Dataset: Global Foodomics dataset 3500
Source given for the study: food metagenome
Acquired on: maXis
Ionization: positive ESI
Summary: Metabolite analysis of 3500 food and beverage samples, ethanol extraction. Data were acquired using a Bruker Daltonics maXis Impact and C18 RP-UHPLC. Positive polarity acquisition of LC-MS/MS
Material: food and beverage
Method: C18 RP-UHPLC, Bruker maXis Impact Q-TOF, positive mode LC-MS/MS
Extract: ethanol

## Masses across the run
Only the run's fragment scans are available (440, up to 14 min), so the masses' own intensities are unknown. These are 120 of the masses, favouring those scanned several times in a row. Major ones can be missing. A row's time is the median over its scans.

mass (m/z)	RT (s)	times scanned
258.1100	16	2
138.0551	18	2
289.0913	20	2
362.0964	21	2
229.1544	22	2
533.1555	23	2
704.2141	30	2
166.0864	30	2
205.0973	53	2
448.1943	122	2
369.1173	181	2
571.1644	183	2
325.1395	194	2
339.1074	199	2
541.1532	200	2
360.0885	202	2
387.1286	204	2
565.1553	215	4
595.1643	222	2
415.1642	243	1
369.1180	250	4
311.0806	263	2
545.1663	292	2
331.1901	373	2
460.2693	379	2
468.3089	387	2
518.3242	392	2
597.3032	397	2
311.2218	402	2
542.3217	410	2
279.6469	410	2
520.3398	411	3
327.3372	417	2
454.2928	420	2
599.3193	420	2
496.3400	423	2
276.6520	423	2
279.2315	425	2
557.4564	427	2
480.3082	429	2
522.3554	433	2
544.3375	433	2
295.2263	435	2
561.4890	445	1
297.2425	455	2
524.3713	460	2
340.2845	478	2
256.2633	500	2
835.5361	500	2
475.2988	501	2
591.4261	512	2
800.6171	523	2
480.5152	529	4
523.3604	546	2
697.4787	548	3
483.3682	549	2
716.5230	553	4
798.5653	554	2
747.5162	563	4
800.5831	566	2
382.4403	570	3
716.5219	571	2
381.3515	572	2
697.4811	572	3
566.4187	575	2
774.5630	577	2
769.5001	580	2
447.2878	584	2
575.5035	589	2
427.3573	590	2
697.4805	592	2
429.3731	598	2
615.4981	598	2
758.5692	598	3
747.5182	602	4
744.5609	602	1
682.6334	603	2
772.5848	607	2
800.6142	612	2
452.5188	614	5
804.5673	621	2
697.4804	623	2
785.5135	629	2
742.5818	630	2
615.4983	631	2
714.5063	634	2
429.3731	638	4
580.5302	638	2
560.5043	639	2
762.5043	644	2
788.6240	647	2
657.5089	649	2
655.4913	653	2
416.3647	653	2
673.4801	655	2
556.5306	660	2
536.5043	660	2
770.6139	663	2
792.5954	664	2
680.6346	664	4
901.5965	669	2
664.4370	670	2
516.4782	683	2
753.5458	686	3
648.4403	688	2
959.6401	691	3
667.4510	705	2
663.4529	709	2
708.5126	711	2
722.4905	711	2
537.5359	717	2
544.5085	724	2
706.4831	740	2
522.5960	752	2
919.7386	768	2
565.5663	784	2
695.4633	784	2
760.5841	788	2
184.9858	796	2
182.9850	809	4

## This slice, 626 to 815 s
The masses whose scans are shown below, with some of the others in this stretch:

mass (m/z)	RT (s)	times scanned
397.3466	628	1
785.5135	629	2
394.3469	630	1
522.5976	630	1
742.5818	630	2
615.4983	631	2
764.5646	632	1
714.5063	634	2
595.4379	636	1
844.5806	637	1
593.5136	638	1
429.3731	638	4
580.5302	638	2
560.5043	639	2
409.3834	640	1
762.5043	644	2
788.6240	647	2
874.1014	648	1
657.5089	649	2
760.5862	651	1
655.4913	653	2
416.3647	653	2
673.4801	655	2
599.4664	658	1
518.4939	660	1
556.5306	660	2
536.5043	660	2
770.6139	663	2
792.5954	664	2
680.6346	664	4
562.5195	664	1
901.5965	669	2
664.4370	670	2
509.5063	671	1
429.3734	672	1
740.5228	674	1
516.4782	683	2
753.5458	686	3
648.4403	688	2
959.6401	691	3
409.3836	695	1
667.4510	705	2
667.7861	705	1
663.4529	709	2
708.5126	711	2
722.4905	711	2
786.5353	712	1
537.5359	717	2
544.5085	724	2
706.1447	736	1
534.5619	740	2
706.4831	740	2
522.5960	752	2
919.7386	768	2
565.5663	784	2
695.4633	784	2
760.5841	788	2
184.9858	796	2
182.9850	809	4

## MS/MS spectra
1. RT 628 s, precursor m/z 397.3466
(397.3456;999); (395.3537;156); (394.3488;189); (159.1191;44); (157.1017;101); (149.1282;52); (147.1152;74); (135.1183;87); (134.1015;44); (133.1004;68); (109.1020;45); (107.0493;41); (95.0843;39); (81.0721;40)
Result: Tentative composition C28H45O+.

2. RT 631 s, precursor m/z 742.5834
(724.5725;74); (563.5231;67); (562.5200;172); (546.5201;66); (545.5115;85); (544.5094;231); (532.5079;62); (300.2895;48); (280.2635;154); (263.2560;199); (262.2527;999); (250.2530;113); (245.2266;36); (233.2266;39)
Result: Composition C42H80NO9+; not identified further.

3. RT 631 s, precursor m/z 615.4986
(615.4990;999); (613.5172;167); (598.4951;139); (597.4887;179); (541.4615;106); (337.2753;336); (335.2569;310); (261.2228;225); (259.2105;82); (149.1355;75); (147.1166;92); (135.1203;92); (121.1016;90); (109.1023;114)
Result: Tentative composition C39H67O5+.

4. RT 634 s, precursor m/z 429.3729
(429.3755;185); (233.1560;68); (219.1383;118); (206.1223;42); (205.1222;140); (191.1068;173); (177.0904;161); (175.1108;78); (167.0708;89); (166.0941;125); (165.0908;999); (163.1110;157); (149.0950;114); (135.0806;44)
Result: Composition C29H49O2+; not identified further. This scan alone may not settle the call.
Peak assignments: 135.0806 = C9H11O+ | 165.0908 = C10H13O2+ | 191.1068 = C12H15O2+ | 205.1222 = C13H17O2+ | 219.1383 = C14H19O2+ | 429.3755 = C29H49O2+ precursor

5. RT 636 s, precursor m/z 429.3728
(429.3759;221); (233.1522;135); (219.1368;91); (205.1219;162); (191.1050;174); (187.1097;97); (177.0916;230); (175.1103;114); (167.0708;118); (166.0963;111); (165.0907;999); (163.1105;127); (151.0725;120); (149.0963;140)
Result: Composition C29H49O2+; not identified further. This scan alone may not settle the call.
Peak assignments: 149.0963 = C10H13O+ | 165.0907 = C10H13O2+ | 177.0916 = C11H13O2+ | 429.3759 = C29H49O2+ precursor

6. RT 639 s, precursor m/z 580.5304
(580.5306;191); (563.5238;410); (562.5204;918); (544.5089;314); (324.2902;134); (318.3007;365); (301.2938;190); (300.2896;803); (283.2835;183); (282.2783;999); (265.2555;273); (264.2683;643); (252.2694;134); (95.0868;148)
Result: Composition C36H70NO4+; not identified further.

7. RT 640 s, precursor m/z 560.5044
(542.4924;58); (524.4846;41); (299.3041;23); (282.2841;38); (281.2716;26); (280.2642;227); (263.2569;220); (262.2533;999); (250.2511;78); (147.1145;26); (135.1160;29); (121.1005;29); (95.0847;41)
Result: Tentatively the lipid Cer 36:4;O2 (C36H65NO3, [M+H]+).
Peak assignments: 262.2533 = C18H32N+ | 280.2642 = C18H34NO+ | 524.4846 = C36H62NO+ loss of 2 H2O

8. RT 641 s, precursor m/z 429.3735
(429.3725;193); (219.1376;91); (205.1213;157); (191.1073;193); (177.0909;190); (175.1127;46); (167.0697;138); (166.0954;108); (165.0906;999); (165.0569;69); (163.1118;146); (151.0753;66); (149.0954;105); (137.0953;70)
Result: Likely formula C29H48O2 ([M+H]+, ion C29H49O2+). This scan alone may not settle the call.
Peak assignments: 151.0753 = C9H11O2+ | 163.1118 = C11H15O+ | 165.0906 = C10H13O2+ | 175.1127 = C12H15O+ | 177.0909 = C11H13O2+ | 191.1073 = C12H15O2+ | 429.3725 = C29H49O2+ precursor
Candidates for C29H48O2 [M+H]+, with the chance of each: 0.17 Cc1c(C)c2c(c(C)c1O)CCC(C)(C=CCC(C)CCCC(C)CCCC(C)C)O2 | 0.05 Cc1c(C)c2c(c(C)c1O)CCC(C)(CCCC(C)CCCC(C)CCC1CC1C)O2 | 0.04 C=C(C)C(CCC(C)CCCC(C)C)CCC1(C)CCc2c(C)c(O)c(C)c(C)c2O1 | 0.03 CCCCCCCCCCCCCC=CCC1(C)CCc2c(C)c(O)c(C)c(C)c2O1 | 0.71 something else

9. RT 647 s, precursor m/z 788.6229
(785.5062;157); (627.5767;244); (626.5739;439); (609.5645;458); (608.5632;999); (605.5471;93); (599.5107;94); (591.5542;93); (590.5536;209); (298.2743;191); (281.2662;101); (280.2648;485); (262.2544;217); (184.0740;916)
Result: Precursor loses C6H10O5 to 626.5739, C6H12O6 to 608.5632.

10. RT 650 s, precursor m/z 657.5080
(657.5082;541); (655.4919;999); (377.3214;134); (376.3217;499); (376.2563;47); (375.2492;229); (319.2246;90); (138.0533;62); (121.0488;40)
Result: Tentative composition C39H70NaO6+. This scan alone may not settle the call.

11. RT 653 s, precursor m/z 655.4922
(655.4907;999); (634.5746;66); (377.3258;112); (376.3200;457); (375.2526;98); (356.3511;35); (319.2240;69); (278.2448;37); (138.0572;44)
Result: Tentative composition C39H68NaO6+. This scan alone may not settle the call.
Peak assignments: 375.2526 = C21H36NaO4+ | 655.4907 = C39H68NaO6+ precursor

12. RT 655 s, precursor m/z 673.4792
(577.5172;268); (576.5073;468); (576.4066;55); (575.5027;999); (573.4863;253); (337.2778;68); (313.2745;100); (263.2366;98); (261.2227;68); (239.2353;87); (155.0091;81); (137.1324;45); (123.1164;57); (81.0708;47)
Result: Composition C37H70O8P+; not identified further. This scan alone may not settle the call.

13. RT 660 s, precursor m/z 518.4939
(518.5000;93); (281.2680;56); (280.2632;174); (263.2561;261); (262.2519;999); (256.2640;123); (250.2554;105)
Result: Tentative composition C34H64NO2+. This ion alone may not settle the call.

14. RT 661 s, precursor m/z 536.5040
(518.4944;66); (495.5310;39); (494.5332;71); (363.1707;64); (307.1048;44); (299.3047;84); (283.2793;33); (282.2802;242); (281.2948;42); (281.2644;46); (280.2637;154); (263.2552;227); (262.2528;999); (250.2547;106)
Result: Tentatively the lipid Cer 34:2;O2 (C34H65NO3, [M+H]+).
Peak assignments: 250.2547 = C17H32N+ | 262.2528 = C18H32N+ | 280.2637 = C18H34NO+ | 282.2802 = C18H36NO+ | 518.4944 = C34H64NO2+ loss of H2O

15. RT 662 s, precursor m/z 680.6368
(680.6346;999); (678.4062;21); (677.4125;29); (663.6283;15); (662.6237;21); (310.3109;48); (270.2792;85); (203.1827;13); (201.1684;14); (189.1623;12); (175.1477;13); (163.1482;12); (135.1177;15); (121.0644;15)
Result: By mass alone: 163.1482 C12H19+, 135.1177 C10H15+.

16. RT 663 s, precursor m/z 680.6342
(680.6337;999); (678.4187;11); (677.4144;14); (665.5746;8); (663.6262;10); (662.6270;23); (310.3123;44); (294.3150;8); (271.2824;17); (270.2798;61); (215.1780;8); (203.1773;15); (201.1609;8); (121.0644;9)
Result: Precursor loses H2O to 662.6270. Ranked ion formulas (unconfirmed): C46H82NO2+ 0.77. Under C46H82NO2+: assigned ions: 662.6270 C46H80NO+, 310.3123 C20H40NO+, 270.2798 C17H36NO+, 121.0644 C8H9O+.

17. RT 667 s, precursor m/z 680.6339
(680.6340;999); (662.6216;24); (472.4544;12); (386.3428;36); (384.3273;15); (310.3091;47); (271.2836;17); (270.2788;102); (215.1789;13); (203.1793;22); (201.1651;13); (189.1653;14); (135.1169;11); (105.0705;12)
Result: By mass alone: 135.1169 C10H15+, 105.0705 C8H9+.

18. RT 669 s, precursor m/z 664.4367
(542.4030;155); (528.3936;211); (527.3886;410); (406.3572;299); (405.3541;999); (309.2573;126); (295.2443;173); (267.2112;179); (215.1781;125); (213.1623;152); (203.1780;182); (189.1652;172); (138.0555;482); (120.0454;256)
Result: Likely formula C44H57NO4 ([M+H]+, ion C44H58NO4+).
Peak assignments: 120.0454 = C7H6NO+ | 138.0555 = C7H8NO2+ | 189.1652 = C14H21+ | 267.2112 = C20H27+ | 405.3541 = C30H45+ | 527.3886 = C37H51O2+ | 542.4030 = C37H52NO2+
Candidates, with the chance of each: 0.50 Zucchini factor B, CC1(COC(=O)c2ccccc2)CCC2(C)CCC3(C)C4=CCC5C(C)(CCC(OC(=O)c6ccc(N)cc6)C5(C)C)C4=CCC3(C)C2C1 as [M+H]+ | 0.05 7-Epizucchini factor A, CC1(COC(=O)c2ccccc2)CCC2(C)CCC3(C)C4=C(CCC3(C)C2C1)C1(C)CCC(OC(=O)c2ccc(N)cc2)C(C)(C)C1CC4O as [M+H-H2O]+ | 0.45 something else

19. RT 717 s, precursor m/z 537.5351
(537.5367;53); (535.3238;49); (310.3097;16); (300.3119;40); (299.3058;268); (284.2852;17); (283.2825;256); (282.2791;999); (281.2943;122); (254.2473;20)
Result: [M+H]+ of C34H68N2O2; a weak lead is N-[2-(hexadecanoylamino)ethyl]hexadecanamide, CCCCCCCCCCCCCCCC(=O)NCCNC(=O)CCCCCCCCCCCCCCC or something close to it. This scan alone may not settle the call.
Peak assignments: 282.2791 = C18H36NO+ | 299.3058 = C18H39N2O+ | 537.5367 = C34H69N2O2+ precursor

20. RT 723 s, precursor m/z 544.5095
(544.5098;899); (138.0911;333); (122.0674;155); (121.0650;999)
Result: [M+H]+ of C36H65NO2; a weak lead is N-[2-(4-hydroxyphenyl)ethyl]octacosanamide, CCCCCCCCCCCCCCCCCCCCCCCCCCCC(=O)NCCc1ccc(O)cc1 or something close to it. Likely class: Phenols.
Peak assignments: 121.0650 = C8H9O+ | 138.0911 = C8H12NO+ | 544.5098 = C36H66NO2+ precursor

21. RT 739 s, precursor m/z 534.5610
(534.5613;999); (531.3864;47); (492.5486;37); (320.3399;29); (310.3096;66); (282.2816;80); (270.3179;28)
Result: Tentative composition C36H72NO+.

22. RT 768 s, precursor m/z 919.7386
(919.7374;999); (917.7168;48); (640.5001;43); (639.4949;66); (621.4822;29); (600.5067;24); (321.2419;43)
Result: Tentative composition C57H100NaO7+. This scan alone may not settle the call.

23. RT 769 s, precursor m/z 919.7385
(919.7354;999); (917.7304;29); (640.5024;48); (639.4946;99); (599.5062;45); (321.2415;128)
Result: Tentative composition C57H100NaO7+. This scan alone may not settle the call.

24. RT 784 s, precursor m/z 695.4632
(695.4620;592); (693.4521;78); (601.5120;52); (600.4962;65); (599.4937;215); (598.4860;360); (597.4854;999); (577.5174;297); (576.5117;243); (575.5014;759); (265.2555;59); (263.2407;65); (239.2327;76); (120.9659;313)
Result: Likely formula C37H69O8P ([M+Na]+, ion C37H69NaO8P+). Likely class: Glycerophospholipids.
Peak assignments: 575.5014 = C35H68NaO4+ | 597.4854 = C37H66NaO4+ loss of H3PO4 | 695.4620 = C37H69NaO8P+ precursor

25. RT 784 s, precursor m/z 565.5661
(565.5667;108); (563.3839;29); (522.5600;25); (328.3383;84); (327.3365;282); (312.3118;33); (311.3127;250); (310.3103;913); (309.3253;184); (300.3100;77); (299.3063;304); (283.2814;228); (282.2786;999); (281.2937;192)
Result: Composition C36H73N2O2+; not identified further. This scan alone may not settle the call.

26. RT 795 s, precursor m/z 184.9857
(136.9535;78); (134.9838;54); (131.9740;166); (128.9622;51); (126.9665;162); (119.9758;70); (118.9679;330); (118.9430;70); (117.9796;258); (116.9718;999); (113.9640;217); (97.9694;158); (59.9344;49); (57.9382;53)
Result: Reads as inorganic or metal-containing ion.

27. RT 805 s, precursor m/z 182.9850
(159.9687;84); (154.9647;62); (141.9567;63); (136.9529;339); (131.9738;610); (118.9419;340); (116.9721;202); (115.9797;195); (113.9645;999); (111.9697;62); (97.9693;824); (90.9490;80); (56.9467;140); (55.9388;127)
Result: Reads as inorganic or metal-containing ion.

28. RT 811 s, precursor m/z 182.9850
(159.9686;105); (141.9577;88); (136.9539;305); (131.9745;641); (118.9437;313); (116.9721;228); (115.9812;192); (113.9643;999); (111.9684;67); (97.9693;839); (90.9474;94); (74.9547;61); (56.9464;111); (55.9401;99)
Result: Reads as inorganic or metal-containing ion.

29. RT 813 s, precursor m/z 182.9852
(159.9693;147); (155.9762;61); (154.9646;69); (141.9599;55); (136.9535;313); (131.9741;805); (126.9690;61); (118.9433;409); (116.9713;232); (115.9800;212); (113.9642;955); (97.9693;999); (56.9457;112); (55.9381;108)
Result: Reads as inorganic or metal-containing ion.

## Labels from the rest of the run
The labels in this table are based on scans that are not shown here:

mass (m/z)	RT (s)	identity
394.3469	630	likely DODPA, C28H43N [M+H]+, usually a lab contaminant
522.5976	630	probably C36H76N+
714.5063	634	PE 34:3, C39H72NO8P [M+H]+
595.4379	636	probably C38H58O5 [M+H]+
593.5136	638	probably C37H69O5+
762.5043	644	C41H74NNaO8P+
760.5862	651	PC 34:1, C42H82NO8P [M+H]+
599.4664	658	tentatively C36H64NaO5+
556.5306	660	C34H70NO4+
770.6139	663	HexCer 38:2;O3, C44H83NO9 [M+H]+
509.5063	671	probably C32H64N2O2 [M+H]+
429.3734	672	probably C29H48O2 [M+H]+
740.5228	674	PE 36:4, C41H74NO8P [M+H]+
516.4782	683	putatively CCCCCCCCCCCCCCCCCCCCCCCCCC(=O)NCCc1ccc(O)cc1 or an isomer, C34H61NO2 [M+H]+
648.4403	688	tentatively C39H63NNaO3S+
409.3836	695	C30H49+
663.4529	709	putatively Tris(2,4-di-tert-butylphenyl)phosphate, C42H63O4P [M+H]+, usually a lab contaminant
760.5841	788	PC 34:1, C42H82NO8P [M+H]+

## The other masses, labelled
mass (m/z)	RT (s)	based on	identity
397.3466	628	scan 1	tentatively C28H45O+
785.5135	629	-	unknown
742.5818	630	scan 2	probably C42H80NO9+
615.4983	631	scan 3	tentatively C39H67O5+
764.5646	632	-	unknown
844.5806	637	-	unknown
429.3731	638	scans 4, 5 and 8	probably C29H48O2 [M+H]+
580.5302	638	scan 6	probably C36H70NO4+
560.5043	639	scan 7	tentatively Cer 36:4;O2, C36H65NO3 [M+H]+
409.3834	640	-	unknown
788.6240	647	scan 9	unknown
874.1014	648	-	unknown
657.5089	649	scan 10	tentatively C39H70NaO6+
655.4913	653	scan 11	tentatively C39H68NaO6+
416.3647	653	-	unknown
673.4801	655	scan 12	probably C37H70O8P+
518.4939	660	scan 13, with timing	probably [M+H-H2O]+ of the molecule that gives 536.5043 (tentatively Cer 34:2;O2)
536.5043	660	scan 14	tentatively Cer 34:2;O2, C34H65NO3 [M+H]+
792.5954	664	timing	probably [M+Na]+ of the molecule that gives 770.6139 (HexCer 38:2;O3)
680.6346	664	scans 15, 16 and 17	unknown
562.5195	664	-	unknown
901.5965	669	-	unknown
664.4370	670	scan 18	probably C44H57NO4 [M+H]+
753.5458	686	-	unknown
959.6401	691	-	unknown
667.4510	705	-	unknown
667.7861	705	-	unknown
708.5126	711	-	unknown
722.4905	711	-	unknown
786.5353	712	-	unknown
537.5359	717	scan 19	tentatively N-[2-(hexadecanoylamino)ethyl]hexadecanamide or an isomer, C34H68N2O2 [M+H]+, usually a lab contaminant
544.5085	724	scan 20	tentatively N-[2-(4-hydroxyphenyl)ethyl]octacosanamide or an isomer, C36H65NO2 [M+H]+
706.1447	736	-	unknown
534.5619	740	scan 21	tentatively C36H72NO+
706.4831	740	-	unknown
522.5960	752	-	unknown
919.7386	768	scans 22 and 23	tentatively C57H100NaO7+
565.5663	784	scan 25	probably C36H73N2O2+
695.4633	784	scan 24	probably C37H69O8P [M+Na]+
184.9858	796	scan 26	probably an inorganic or metal-containing ion
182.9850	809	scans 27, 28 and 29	probably an inorganic or metal-containing ion

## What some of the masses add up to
- At 660 s, 2 masses probably come from one molecule, tentatively Cer 34:2;O2 (C34H65NO3): 536.5043 [M+H]+ and 518.4939 [M+H-H2O]+.
- At 663 s, 2 masses probably come from one molecule, HexCer 38:2;O3 (C44H83NO9): 770.6139 [M+H]+ and 792.5954 [M+Na]+.